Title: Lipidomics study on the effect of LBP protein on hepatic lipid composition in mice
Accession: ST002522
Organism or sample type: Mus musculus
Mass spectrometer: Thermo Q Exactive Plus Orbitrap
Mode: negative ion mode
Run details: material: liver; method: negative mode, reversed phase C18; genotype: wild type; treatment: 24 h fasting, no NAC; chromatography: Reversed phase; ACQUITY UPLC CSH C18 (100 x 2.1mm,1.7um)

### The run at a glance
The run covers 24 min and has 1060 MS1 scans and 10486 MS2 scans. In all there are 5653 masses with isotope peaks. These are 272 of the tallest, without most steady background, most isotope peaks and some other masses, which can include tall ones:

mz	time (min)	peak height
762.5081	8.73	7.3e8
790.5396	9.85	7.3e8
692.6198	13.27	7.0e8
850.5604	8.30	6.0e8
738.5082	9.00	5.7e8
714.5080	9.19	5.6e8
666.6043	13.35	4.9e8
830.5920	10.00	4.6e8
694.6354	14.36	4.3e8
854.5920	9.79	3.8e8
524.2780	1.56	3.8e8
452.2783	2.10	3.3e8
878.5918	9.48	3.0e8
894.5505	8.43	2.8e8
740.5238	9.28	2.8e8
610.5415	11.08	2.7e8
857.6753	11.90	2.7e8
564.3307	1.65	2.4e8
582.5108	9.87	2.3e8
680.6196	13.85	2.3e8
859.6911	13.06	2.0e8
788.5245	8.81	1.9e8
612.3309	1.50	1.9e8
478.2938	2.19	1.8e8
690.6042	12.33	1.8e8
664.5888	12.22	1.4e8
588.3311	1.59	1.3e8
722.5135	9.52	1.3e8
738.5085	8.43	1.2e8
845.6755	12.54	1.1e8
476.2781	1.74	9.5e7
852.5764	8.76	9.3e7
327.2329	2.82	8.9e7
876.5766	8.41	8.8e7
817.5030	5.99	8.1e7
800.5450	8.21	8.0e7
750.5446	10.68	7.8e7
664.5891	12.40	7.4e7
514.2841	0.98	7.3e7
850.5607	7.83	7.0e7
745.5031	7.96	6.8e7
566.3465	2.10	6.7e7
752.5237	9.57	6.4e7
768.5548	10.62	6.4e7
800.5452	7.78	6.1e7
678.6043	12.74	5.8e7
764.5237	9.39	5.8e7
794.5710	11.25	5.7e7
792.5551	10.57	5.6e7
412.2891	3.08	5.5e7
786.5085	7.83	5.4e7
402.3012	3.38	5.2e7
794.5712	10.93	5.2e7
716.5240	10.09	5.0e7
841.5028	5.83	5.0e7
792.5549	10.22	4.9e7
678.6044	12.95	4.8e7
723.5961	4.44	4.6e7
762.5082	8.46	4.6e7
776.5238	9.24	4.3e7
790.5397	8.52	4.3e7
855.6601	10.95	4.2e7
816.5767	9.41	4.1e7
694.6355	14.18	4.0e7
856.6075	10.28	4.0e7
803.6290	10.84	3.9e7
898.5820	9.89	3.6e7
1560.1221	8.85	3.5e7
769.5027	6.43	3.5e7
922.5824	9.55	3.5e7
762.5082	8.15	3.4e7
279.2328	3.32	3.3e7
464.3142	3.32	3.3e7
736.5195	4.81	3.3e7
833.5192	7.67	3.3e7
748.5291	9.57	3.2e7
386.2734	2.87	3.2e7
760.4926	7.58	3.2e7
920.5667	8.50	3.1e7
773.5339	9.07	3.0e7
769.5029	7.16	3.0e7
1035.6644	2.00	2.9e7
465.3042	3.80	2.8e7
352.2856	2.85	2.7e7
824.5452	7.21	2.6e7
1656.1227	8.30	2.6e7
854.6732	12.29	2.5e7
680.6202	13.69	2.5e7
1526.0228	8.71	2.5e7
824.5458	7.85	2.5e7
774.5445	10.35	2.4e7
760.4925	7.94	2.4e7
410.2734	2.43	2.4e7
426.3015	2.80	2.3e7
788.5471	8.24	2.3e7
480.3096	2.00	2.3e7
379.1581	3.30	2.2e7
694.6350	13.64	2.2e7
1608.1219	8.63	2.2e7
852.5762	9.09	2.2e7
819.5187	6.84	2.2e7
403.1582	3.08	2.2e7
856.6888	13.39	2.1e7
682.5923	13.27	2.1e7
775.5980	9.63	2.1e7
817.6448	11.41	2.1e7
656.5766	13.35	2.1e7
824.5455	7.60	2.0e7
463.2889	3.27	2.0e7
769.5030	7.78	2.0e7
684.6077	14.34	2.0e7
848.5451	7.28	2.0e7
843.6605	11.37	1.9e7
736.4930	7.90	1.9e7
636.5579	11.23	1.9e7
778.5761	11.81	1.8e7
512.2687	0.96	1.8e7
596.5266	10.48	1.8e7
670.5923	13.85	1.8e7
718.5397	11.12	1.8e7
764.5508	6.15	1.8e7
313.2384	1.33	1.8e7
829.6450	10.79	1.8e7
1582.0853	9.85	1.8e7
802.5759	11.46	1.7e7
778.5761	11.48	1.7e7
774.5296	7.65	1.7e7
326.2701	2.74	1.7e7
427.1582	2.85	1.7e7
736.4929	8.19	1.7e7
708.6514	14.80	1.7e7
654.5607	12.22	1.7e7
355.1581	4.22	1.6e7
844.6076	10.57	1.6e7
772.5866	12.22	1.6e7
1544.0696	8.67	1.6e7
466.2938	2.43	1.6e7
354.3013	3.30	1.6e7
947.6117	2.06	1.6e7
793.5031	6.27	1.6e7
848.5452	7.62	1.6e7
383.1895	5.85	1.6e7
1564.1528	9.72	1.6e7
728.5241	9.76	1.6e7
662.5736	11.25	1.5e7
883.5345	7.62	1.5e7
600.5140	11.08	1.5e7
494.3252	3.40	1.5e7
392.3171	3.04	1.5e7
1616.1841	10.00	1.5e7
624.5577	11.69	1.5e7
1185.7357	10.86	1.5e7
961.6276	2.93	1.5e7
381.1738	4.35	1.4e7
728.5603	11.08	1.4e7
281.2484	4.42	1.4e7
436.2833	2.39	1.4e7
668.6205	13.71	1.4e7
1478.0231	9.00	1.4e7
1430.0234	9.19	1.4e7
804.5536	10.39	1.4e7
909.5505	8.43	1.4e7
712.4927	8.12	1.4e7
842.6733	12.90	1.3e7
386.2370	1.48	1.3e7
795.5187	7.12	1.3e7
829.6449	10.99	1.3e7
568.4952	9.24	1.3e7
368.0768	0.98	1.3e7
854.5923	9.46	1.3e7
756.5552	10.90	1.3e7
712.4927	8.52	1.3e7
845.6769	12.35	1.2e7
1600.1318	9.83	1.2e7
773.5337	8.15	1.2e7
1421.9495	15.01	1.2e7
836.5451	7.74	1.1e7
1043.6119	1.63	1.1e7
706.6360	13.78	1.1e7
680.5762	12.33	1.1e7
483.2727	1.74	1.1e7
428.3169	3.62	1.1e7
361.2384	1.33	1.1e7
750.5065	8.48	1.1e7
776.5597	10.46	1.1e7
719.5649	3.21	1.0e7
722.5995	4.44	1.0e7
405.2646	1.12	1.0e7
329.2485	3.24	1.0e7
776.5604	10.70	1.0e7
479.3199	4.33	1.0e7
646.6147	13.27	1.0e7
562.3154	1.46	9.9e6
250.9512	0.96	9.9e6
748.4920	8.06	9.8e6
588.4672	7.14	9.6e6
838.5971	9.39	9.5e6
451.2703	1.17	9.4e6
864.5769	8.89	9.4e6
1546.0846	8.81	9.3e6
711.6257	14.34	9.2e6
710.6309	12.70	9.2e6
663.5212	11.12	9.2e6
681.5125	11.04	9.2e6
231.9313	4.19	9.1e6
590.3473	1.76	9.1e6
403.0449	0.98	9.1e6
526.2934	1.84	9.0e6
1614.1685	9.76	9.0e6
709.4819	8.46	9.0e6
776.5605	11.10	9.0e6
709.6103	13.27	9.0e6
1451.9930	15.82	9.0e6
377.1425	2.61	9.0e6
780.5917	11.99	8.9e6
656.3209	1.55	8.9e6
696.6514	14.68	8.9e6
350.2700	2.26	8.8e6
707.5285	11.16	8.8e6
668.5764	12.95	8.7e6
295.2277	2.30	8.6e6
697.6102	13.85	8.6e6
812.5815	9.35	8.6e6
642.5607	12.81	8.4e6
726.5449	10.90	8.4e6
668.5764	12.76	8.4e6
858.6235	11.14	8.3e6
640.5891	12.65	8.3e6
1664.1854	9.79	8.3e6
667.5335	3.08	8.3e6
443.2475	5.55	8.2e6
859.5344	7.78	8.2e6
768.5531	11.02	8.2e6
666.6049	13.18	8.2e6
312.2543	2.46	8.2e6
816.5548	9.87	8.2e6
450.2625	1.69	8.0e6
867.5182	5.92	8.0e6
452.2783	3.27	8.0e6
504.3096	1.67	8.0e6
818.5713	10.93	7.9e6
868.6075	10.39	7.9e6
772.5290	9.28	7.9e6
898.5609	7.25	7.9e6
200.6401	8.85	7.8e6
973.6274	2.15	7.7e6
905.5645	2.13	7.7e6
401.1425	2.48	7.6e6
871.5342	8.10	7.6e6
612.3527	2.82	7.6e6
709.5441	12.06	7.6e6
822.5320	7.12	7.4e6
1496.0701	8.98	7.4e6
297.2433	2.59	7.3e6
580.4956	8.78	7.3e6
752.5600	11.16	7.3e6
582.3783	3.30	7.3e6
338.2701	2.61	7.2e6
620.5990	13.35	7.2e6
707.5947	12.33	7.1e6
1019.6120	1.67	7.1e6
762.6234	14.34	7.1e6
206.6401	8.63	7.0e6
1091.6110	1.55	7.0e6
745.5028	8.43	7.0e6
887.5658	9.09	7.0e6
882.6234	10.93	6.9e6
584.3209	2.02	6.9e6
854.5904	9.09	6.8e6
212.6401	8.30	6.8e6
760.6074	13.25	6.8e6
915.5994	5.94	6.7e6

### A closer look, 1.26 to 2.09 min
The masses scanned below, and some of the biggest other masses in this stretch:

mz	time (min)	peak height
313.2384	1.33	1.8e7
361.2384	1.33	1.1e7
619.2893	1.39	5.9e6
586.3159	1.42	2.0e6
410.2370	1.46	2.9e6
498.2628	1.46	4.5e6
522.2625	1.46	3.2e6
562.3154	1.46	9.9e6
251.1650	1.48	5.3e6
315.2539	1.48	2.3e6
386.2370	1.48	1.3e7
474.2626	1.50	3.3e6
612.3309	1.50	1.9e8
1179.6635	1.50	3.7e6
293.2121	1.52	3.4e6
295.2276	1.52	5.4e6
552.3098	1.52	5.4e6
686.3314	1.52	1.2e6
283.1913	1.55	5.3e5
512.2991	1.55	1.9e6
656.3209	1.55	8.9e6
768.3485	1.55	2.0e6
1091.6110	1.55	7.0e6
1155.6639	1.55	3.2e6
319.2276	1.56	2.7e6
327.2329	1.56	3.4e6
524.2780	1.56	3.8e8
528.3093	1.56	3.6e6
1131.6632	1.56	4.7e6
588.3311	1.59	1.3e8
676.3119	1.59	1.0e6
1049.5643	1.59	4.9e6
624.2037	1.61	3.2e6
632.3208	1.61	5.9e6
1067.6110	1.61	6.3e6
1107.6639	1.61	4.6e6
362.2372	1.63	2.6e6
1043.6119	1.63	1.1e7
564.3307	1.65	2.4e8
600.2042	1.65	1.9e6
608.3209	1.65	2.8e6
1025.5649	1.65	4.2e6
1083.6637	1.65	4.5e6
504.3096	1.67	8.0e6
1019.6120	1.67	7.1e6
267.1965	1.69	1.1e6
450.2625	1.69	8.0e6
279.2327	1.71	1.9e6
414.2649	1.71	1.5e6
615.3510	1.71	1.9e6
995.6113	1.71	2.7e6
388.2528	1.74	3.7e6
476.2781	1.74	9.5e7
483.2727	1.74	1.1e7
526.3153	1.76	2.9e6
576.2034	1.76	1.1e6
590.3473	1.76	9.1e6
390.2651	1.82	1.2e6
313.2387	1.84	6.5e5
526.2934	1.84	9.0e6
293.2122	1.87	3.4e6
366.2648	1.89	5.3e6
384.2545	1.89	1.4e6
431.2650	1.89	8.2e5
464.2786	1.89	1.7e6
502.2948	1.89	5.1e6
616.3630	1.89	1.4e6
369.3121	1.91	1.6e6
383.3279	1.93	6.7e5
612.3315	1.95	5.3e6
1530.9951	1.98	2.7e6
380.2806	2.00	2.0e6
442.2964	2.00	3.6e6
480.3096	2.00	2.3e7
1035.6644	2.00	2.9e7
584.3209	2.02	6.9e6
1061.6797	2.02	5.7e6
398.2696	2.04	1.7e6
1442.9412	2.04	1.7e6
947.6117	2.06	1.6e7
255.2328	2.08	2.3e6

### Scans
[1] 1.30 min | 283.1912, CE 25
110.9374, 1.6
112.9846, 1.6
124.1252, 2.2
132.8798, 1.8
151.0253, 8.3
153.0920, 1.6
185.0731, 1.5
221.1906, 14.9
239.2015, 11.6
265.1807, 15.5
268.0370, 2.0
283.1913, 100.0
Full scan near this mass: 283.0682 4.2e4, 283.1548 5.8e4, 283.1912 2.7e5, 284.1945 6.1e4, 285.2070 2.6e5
C16H27O4-; most likely C16H28O4 as [M-H]-. No structure assigned. Estimated probability 0.96.
Peak assignments:
  153.0920 C9H13O2-
  221.1906 C15H25O-
  239.2015 C15H27O2-
  265.1807 C16H25O3-
  283.1913 C16H27O4- (precursor)

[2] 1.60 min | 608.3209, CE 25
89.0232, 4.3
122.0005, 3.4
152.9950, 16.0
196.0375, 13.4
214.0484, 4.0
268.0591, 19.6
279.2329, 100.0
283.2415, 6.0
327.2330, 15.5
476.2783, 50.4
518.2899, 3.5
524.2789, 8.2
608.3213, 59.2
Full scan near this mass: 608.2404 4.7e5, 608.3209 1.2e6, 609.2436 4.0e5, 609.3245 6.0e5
Best ion formula, uncertain: C28H51NO11P-. This ion alone may not settle the call. Estimated probability 0.83.
Peak assignments:
  152.9950 C3H6O5P-
  196.0375 C5H11NO5P-
  214.0484 C5H13NO6P-
  268.0591 C8H15NO7P-
  279.2329 C18H31O2-
  327.2330 C22H31O2-
  476.2783 C23H43NO7P-
  524.2789 C27H43NO7P-
  608.3213 C28H51NO11P- (precursor)

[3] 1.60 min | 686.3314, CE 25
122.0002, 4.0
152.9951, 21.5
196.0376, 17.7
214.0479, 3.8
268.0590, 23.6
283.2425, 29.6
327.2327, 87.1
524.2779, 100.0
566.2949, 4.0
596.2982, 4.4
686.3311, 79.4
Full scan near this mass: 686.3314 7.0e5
Best ion formula, uncertain: C33H53NO12P-. Estimated probability 0.69.
Ranked candidates for C33H54NO12P [M-H]-:
  CCC=CCC=CCC=CCC=CCC=CCC=CCCC(=O)OCC(O)COP(=O)(O)OCCNCC1(O)OCC(O)C(O)C1O, p=32%
  CCC=CCC=CCC=CCC=CCC=CCC=CCCC(=O)OC(CO)COP(=O)(O)OCCNCC1(O)OCC(O)C(O)C1O, p=27%
  not listed, p=41%
Peak assignments:
  122.0002 C2H5NO3P-
  152.9951 C3H6O5P-
  196.0376 C5H11NO5P-
  268.0590 C8H15NO7P-
  283.2425 C21H31-
  327.2327 C22H31O2-
  524.2779 C27H43NO7P-
  596.2982 C30H47NO9P-
  686.3311 C33H53NO12P- (precursor)

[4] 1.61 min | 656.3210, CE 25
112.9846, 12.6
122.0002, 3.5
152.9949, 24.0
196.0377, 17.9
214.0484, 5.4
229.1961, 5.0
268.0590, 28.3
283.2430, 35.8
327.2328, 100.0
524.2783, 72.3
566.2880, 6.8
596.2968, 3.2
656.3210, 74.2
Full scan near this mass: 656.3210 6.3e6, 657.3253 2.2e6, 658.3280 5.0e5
Best ion formula, uncertain: C30H52NNaO11P-. This ion alone may not settle the call. Estimated probability 0.67.
Peak assignments:
  112.9846 C2H2NaO4-
  229.1961 C17H25-
  283.2430 C21H31-
  327.2328 C22H31O2-
  524.2783 C27H43NO7P-
  566.2880 C29H45NO8P-
  656.3210 C30H52NNaO11P- (precursor)

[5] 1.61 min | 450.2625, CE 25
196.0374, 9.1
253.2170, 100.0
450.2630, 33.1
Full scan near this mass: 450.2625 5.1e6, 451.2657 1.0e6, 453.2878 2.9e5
A weak lead: LPE 16:1, C21H42NO7P, [M-H]-. Estimated probability 0.64.
Peak assignments:
  196.0374 C5H11NO5P-
  253.2170 C16H29O2-
  450.2630 C21H41NO7P- (precursor)

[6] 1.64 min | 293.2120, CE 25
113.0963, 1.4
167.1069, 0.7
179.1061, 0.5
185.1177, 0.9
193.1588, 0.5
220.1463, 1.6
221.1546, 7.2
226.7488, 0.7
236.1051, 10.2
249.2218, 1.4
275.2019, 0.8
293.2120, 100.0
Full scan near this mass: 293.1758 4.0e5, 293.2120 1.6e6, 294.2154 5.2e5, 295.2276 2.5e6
C18H29O3-; most likely C18H30O3 as [M-H]-. No structure assigned. Estimated probability 0.96. Likely class: Fatty Acyls.
Peak assignments:
  113.0963 C7H13O-
  167.1069 C10H15O2-
  185.1177 C10H17O3-
  193.1588 C13H21O-
  220.1463 C14H20O2-•
  221.1546 C14H21O2-
  249.2218 C17H29O-
  275.2019 C18H27O2-
  293.2120 C18H29O3- (precursor)

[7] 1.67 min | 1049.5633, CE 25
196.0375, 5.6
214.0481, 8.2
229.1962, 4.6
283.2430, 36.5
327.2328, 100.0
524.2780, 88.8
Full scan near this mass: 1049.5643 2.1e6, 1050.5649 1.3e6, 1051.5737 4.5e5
Best ion formula, uncertain: C54H87N2O14P2-. Estimated probability 0.80. Likely class: Glycerophospholipids.
Peak assignments:
  196.0375 C5H11NO5P-
  214.0481 C5H13NO6P-
  229.1962 C17H25-

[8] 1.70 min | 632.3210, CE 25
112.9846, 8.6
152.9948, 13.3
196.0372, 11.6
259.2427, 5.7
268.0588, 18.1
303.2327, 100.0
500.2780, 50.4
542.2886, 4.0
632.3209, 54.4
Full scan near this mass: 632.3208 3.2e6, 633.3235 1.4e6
Best ion formula, uncertain: C28H52NNaO11P-. This ion alone may not settle the call. Estimated probability 0.67.
Peak assignments:
  112.9846 C2H2NaO4-
  259.2427 C19H31-
  303.2327 C20H31O2-
  500.2780 C25H43NO7P-
  632.3209 C28H52NNaO11P- (precursor)

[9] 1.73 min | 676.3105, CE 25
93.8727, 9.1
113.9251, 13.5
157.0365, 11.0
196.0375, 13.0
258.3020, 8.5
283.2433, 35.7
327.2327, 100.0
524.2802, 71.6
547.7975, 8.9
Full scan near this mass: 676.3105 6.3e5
Best ion formula, uncertain: C29H50F3NO11P-. This ion alone may not settle the call. Estimated probability 0.63.
Peak assignments:
  327.2327 C22H31O2-

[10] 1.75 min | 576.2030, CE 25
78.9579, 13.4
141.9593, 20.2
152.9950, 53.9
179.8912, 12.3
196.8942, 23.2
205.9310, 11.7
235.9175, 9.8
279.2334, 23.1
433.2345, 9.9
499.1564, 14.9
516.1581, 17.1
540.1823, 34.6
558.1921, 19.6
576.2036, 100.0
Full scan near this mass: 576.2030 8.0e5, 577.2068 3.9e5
Neutral losses: H2O to 558.1921, 2 H2O to 540.1823.

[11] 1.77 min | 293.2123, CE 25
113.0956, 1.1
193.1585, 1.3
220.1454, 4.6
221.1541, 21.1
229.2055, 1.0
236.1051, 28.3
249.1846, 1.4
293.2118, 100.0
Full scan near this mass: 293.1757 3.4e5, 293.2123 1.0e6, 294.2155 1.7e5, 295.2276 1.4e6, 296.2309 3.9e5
The ion is C18H29O3-. This scan alone may not settle the call.

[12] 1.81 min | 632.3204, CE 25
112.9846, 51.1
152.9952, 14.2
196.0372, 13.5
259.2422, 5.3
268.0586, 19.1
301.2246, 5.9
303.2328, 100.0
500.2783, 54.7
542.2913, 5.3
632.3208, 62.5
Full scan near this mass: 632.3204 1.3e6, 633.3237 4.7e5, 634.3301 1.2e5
Best ion formula, uncertain: C28H52NNaO11P-. This ion alone may not settle the call. Estimated probability 0.88.
Peak assignments:
  112.9846 C2H2NaO4-
  259.2422 C19H31-
  303.2328 C20H31O2-
  500.2783 C25H43NO7P-
  632.3208 C28H52NNaO11P- (precursor)

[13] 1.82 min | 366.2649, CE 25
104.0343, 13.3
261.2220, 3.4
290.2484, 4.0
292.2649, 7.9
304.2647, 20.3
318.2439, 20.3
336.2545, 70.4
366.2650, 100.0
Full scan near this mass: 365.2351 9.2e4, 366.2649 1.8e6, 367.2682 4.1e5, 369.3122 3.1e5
A weak lead: FA 18:2 amide of serine, C21H37NO4, [M-H]-. Estimated probability 0.66.
Peak assignments:
  104.0343 C3H6NO3-
  261.2220 C18H29O-
  290.2484 C19H32NO-
  292.2649 C19H34NO-
  304.2647 C20H34NO-
  318.2439 C20H32NO2-
  336.2545 C20H34NO3-
  366.2650 C21H36NO4- (precursor)

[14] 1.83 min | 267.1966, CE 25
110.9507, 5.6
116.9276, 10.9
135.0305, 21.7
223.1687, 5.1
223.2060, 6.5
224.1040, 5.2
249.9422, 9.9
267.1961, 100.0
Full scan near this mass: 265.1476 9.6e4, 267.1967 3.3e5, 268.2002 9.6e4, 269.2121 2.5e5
Best ion formula, uncertain: C16H27O3-. This scan alone may not settle the call.

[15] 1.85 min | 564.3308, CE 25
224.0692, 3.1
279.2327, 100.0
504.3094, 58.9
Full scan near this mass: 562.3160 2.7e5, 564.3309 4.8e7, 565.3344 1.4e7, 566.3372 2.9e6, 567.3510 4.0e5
Fragments are those of a lysophosphatidylcholine. Mass fits LPC 18:2, C26H50NO7P, as [M+HCOO]-. Double-bond position and branching are not determined.
Peak assignments:
  279.2327 C18H31O2-
  504.3094 C25H47NO7P-

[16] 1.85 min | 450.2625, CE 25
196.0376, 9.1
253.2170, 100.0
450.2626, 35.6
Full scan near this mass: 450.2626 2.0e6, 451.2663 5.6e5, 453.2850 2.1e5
A weak lead: LPE 16:1, C21H42NO7P, [M-H]-. Estimated probability 0.64.
Peak assignments:
  196.0376 C5H11NO5P-
  253.2170 C16H29O2-
  450.2626 C21H41NO7P- (precursor)

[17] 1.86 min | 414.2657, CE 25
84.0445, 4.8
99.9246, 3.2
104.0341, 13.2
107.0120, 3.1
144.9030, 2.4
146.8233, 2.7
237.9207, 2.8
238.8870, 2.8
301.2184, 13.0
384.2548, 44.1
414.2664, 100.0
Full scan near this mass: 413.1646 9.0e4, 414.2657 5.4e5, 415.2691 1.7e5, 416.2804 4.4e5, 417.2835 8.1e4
Best ion formula, uncertain: C25H36NO4-. This scan alone may not settle the call. Estimated probability 0.85.
Peak assignments:
  84.0445 C4H6NO-
  384.2548 C24H34NO3-
  414.2664 C25H36NO4- (precursor)

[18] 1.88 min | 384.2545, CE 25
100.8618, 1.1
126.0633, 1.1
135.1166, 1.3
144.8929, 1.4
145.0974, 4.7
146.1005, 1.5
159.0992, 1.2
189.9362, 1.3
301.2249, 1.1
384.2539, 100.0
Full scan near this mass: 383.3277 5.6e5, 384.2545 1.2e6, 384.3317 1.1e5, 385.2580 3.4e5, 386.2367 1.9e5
The ion is C24H34NO3-. Possibly formed in the source.

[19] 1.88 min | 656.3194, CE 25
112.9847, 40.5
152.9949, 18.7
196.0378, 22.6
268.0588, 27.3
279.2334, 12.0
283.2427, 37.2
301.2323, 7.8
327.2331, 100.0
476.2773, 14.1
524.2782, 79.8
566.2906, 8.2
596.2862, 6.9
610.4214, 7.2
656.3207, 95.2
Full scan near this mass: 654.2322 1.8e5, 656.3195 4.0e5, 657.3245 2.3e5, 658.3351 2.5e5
Best ion formula, uncertain: C30H52NNaO11P-. This ion alone may not settle the call. Estimated probability 0.60.
Peak assignments:
  112.9847 C2H2NaO4-
  279.2334 C18H31O2-
  283.2427 C21H31-
  327.2331 C22H31O2-
  524.2782 C27H43NO7P-
  656.3207 C30H52NNaO11P- (precursor)

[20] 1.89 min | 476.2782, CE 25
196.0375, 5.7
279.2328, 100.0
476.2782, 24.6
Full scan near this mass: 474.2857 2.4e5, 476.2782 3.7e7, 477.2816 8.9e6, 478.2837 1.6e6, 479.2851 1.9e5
C23H43NO7P-; most likely C23H44NO7P as [M-H]-. No structure assigned. Estimated probability 1.00. Likely class: Glycerophospholipids.
Peak assignments:
  196.0375 C5H11NO5P-
  279.2328 C18H31O2-
  476.2782 C23H43NO7P- (precursor)

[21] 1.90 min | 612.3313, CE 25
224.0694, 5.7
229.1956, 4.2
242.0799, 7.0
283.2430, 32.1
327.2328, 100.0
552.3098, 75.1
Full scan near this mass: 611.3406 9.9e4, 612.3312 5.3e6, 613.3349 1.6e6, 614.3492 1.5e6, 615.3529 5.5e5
Level 3: LPC 22:6 | C30H50NO7P | [M+HCOO]-. The chain is known only by its carbons and double bonds.
Peak assignments:
  224.0694 C7H15NO5P-
  229.1956 C17H25-
  242.0799 C7H17NO6P-
  283.2430 C21H31-
  327.2328 C22H31O2-
  552.3098 C29H47NO7P-

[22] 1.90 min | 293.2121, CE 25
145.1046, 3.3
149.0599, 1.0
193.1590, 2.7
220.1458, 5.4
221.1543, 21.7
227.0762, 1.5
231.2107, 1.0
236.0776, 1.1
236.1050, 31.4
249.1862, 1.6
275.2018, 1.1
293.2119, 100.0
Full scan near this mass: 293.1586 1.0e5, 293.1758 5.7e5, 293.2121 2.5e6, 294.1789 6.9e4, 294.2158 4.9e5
C18H29O3-; most likely C18H30O3 as [M-H]-. No structure assigned.

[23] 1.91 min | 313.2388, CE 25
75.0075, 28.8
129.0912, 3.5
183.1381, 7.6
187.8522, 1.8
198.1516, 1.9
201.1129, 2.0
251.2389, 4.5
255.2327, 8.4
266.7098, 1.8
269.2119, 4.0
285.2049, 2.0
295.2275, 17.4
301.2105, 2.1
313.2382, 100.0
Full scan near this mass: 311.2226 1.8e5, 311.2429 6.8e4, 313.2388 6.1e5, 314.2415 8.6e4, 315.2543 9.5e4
C18H33O4-; most likely C18H34O4 as [M-H]-. No structure assigned. Estimated probability 0.92.
Peak assignments:
  129.0912 C7H13O2-
  183.1381 C11H19O2-
  201.1129 C10H17O4-
  255.2327 C16H31O2-
  269.2119 C16H29O3-
  295.2275 C18H31O3-
  313.2382 C18H33O4- (precursor)

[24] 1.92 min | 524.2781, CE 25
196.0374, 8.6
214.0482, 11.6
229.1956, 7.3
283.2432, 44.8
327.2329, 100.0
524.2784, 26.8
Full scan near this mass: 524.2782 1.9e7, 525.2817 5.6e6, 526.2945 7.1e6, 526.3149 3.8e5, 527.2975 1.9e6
lysophosphatidylethanolamine; LPE 22:6; C27H44NO7P; [M-H]-. Double-bond position and branching are not determined.
Peak assignments:
  196.0374 C5H11NO5P-
  214.0482 C5H13NO6P-
  229.1956 C17H25-
  283.2432 C21H31-
  327.2329 C22H31O2-
  524.2784 C27H43NO7P- (precursor)

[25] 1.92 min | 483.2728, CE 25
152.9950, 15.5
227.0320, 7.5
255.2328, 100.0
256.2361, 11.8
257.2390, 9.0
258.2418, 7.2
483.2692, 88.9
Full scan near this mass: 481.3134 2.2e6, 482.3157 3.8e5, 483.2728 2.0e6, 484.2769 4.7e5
[M-H]- of LPG 16:0, C22H45O9P (rule-based lipid annotation). Branching and the place of the chain on the backbone are not determined.
Peak assignments:
  152.9950 C3H6O5P-
  227.0320 C6H12O7P-
  255.2328 C16H31O2-
  483.2692 C22H44O9P- (precursor)

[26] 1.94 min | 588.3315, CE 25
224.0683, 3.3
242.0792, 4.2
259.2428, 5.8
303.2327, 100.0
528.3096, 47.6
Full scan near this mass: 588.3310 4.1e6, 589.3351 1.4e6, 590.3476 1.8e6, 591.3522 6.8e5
Lipid: LPC 20:4 (C28H50NO7P, [M+HCOO]-).
Peak assignments:
  242.0792 C7H17NO6P-
  259.2428 C19H31-
  303.2327 C20H31O2-
  528.3096 C27H47NO7P-

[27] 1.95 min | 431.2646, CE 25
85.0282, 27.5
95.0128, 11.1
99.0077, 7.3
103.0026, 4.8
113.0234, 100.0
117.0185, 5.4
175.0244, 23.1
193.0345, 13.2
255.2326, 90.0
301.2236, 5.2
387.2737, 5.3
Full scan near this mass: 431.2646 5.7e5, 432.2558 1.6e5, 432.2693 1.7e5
Best ion formula, uncertain: C22H39O8-. Estimated probability 0.79.
Peak assignments:
  95.0128 C5H3O2-
  103.0026 C3H3O4-
  113.0234 C5H5O3-
  117.0185 C4H5O4-
  175.0244 C6H7O6-
  193.0345 C6H9O7-
  255.2326 C16H31O2-
  387.2737 C21H39O6-

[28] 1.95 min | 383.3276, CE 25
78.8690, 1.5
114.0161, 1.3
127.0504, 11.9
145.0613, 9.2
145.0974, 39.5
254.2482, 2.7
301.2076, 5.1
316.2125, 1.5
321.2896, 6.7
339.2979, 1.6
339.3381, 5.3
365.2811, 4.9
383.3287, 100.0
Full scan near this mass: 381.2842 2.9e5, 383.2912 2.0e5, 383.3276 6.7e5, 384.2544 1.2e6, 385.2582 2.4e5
The ion is C22H43N2O3-. This scan alone may not settle the call. Estimated probability 0.91.
Ranked candidates for C22H44N2O3 [M-H]-:
  Lys-C16:0, CCCCCCCCCCCCCCCC(=O)NC(CCCCN)C(=O)O, p=30%
  2-amino-6-(hexadecanoylamino)hexanoic acid, CCCCCCCCCCCCCCCC(=O)NCCCCC(N)C(=O)O, p=19%
  not listed, p=51%
Peak assignments:
  127.0504 C5H7N2O2-
  145.0613 C5H9N2O3-
  145.0974 C6H13N2O2-
  254.2482 C16H32NO-
  339.3381 C21H43N2O-
  383.3287 C22H43N2O3- (precursor)

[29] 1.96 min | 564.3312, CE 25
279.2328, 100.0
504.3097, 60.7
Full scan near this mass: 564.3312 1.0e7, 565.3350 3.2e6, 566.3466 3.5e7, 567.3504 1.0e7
Lipid: LPC 18:2 (C26H50NO7P, [M+HCOO]-).
Peak assignments:
  279.2328 C18H31O2-
  504.3097 C25H47NO7P-

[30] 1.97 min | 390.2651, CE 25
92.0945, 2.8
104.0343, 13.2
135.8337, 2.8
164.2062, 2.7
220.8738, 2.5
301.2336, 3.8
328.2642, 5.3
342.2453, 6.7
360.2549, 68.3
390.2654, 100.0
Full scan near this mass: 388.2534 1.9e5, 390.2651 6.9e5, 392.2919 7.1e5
A weak lead: FA 20:4 amide of serine, C23H37NO4, [M-H]-. Estimated probability 0.54.
Peak assignments:
  104.0343 C3H6NO3-
  328.2642 C22H34NO-
  360.2549 C22H34NO3-
  390.2654 C23H36NO4- (precursor)

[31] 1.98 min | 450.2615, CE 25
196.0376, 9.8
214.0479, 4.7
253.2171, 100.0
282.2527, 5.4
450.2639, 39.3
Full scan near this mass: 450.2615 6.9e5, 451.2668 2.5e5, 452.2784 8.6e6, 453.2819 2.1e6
Fragments are those of a lysophosphatidylethanolamine. Mass fits LPE 16:1, C21H42NO7P, as [M-H]-. The chain is known only by its carbons and double bonds.
Peak assignments:
  196.0376 C5H11NO5P-
  214.0479 C5H13NO6P-
  253.2171 C16H29O2-
  450.2639 C21H41NO7P- (precursor)

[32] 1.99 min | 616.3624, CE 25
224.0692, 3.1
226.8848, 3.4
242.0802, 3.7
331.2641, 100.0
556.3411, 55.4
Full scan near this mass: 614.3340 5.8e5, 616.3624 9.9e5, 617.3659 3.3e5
LPC 22:4, C30H54NO7P, [M+HCOO]-; lysophosphatidylcholine by its class-specific fragments. The chain is known only by its carbons and double bonds.
Peak assignments:
  331.2641 C22H35O2-
  556.3411 C29H51NO7P-

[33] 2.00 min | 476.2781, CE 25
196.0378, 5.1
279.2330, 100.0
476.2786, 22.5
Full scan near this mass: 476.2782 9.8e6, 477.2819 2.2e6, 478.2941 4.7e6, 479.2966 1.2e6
C23H43NO7P-; most likely C23H44NO7P as [M-H]-. No structure assigned. Estimated probability 1.00. Likely class: Glycerophospholipids.
Peak assignments:
  196.0378 C5H11NO5P-
  279.2330 C18H31O2-
  476.2786 C23H43NO7P- (precursor)

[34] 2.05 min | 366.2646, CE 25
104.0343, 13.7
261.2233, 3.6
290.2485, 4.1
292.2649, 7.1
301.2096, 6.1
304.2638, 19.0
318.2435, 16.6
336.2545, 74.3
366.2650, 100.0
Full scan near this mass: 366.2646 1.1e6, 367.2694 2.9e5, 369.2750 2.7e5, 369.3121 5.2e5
A weak lead: FA 18:2 amide of serine, C21H37NO4, [M-H]-. Estimated probability 0.66.
Peak assignments:
  104.0343 C3H6NO3-
  290.2485 C19H32NO-
  292.2649 C19H34NO-
  304.2638 C20H34NO-
  318.2435 C20H32NO2-
  336.2545 C20H34NO3-
  366.2650 C21H36NO4- (precursor)

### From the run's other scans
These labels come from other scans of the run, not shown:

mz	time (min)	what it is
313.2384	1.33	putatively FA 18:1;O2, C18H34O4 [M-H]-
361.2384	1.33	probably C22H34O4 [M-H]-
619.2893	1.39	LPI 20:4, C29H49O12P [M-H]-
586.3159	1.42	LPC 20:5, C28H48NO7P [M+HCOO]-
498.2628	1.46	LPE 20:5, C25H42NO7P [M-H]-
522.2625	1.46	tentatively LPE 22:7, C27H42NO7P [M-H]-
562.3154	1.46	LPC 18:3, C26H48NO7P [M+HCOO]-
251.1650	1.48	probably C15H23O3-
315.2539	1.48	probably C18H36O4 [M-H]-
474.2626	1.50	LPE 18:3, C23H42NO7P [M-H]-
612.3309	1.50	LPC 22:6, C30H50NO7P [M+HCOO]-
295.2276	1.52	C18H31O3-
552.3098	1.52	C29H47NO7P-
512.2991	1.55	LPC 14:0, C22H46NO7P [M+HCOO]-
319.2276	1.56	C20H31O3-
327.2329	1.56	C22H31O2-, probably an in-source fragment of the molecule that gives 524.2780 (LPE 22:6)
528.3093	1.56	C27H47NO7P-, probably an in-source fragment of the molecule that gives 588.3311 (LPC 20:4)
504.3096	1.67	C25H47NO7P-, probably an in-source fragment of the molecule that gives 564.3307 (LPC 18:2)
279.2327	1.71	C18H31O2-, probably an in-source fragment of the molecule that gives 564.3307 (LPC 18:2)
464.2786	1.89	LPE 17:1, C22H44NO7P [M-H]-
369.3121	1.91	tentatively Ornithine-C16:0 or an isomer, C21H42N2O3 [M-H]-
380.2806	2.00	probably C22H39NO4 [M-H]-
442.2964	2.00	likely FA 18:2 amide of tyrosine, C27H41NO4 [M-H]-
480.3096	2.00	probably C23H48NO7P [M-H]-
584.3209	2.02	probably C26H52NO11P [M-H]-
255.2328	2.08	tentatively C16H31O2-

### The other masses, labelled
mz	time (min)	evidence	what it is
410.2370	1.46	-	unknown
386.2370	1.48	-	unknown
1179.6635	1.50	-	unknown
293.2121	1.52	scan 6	probably C18H30O3 [M-H]-
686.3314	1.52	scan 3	tentatively C33H53NO12P-
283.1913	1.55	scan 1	probably C16H28O4 [M-H]-
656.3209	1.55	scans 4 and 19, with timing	probably [M+HCOO+HCOONa]- of the molecule that gives 588.3311 (LPC 20:4)
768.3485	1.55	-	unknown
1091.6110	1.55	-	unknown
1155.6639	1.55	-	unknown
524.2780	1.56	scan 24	LPE 22:6, C27H44NO7P [M-H]-
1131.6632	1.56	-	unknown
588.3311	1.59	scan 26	LPC 20:4, C28H50NO7P [M+HCOO]-
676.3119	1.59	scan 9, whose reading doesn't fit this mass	unknown
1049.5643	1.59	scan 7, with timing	probably [2M-H]- of the molecule that gives 524.2780 (LPE 22:6)
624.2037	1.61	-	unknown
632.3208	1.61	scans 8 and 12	tentatively C28H52NNaO11P-
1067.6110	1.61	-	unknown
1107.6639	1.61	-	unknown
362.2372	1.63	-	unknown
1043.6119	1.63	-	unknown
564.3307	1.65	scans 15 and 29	LPC 18:2, C26H50NO7P [M+HCOO]-
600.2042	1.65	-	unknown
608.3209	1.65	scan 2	tentatively C28H51NO11P-
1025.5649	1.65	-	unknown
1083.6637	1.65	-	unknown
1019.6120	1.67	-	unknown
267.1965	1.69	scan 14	tentatively C16H27O3-
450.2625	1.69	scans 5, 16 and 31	LPE 16:1, C21H42NO7P [M-H]-
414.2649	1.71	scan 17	tentatively C25H36NO4-
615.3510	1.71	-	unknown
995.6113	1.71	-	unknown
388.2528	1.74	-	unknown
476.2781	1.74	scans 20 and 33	probably C23H44NO7P [M-H]-
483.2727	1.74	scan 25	LPG 16:0, C22H45O9P [M-H]-
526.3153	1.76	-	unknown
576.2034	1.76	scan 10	unknown
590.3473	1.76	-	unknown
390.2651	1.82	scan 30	tentatively FA 20:4 amide of serine, C23H37NO4 [M-H]-
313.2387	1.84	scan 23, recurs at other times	probably C18H34O4 [M-H]- (perhaps background, or a peak's tail)
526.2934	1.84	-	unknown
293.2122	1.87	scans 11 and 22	probably C18H30O3 [M-H]-
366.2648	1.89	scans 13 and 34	tentatively FA 18:2 amide of serine, C21H37NO4 [M-H]-
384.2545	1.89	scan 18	probably C24H34NO3-
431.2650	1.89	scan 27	tentatively C22H39O8-
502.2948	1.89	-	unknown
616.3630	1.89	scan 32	LPC 22:4, C30H54NO7P [M+HCOO]-
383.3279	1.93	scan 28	probably C22H43N2O3-
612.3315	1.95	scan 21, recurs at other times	LPC 22:6, C30H50NO7P [M+HCOO]- (perhaps background, or a peak's tail)
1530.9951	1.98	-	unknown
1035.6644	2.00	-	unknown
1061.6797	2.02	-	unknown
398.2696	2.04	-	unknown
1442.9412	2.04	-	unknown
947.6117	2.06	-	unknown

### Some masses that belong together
- At 1.56 min, 3 masses probably come from one molecule, LPE 22:6 (C27H44NO7P): 524.2780 [M-H]-, 1049.5643 [2M-H]- and 327.2329 fragment.
- At 1.59 min, 3 masses probably come from one molecule, LPC 20:4 (C28H50NO7P): 588.3311 [M+HCOO]-, 656.3209 [M+HCOO+HCOONa]- and 528.3093 fragment.
- At 1.65 min, 3 masses probably come from one molecule, LPC 18:2 (C26H50NO7P): 564.3307 [M+HCOO]-, 279.2327 fragment and 504.3096 fragment.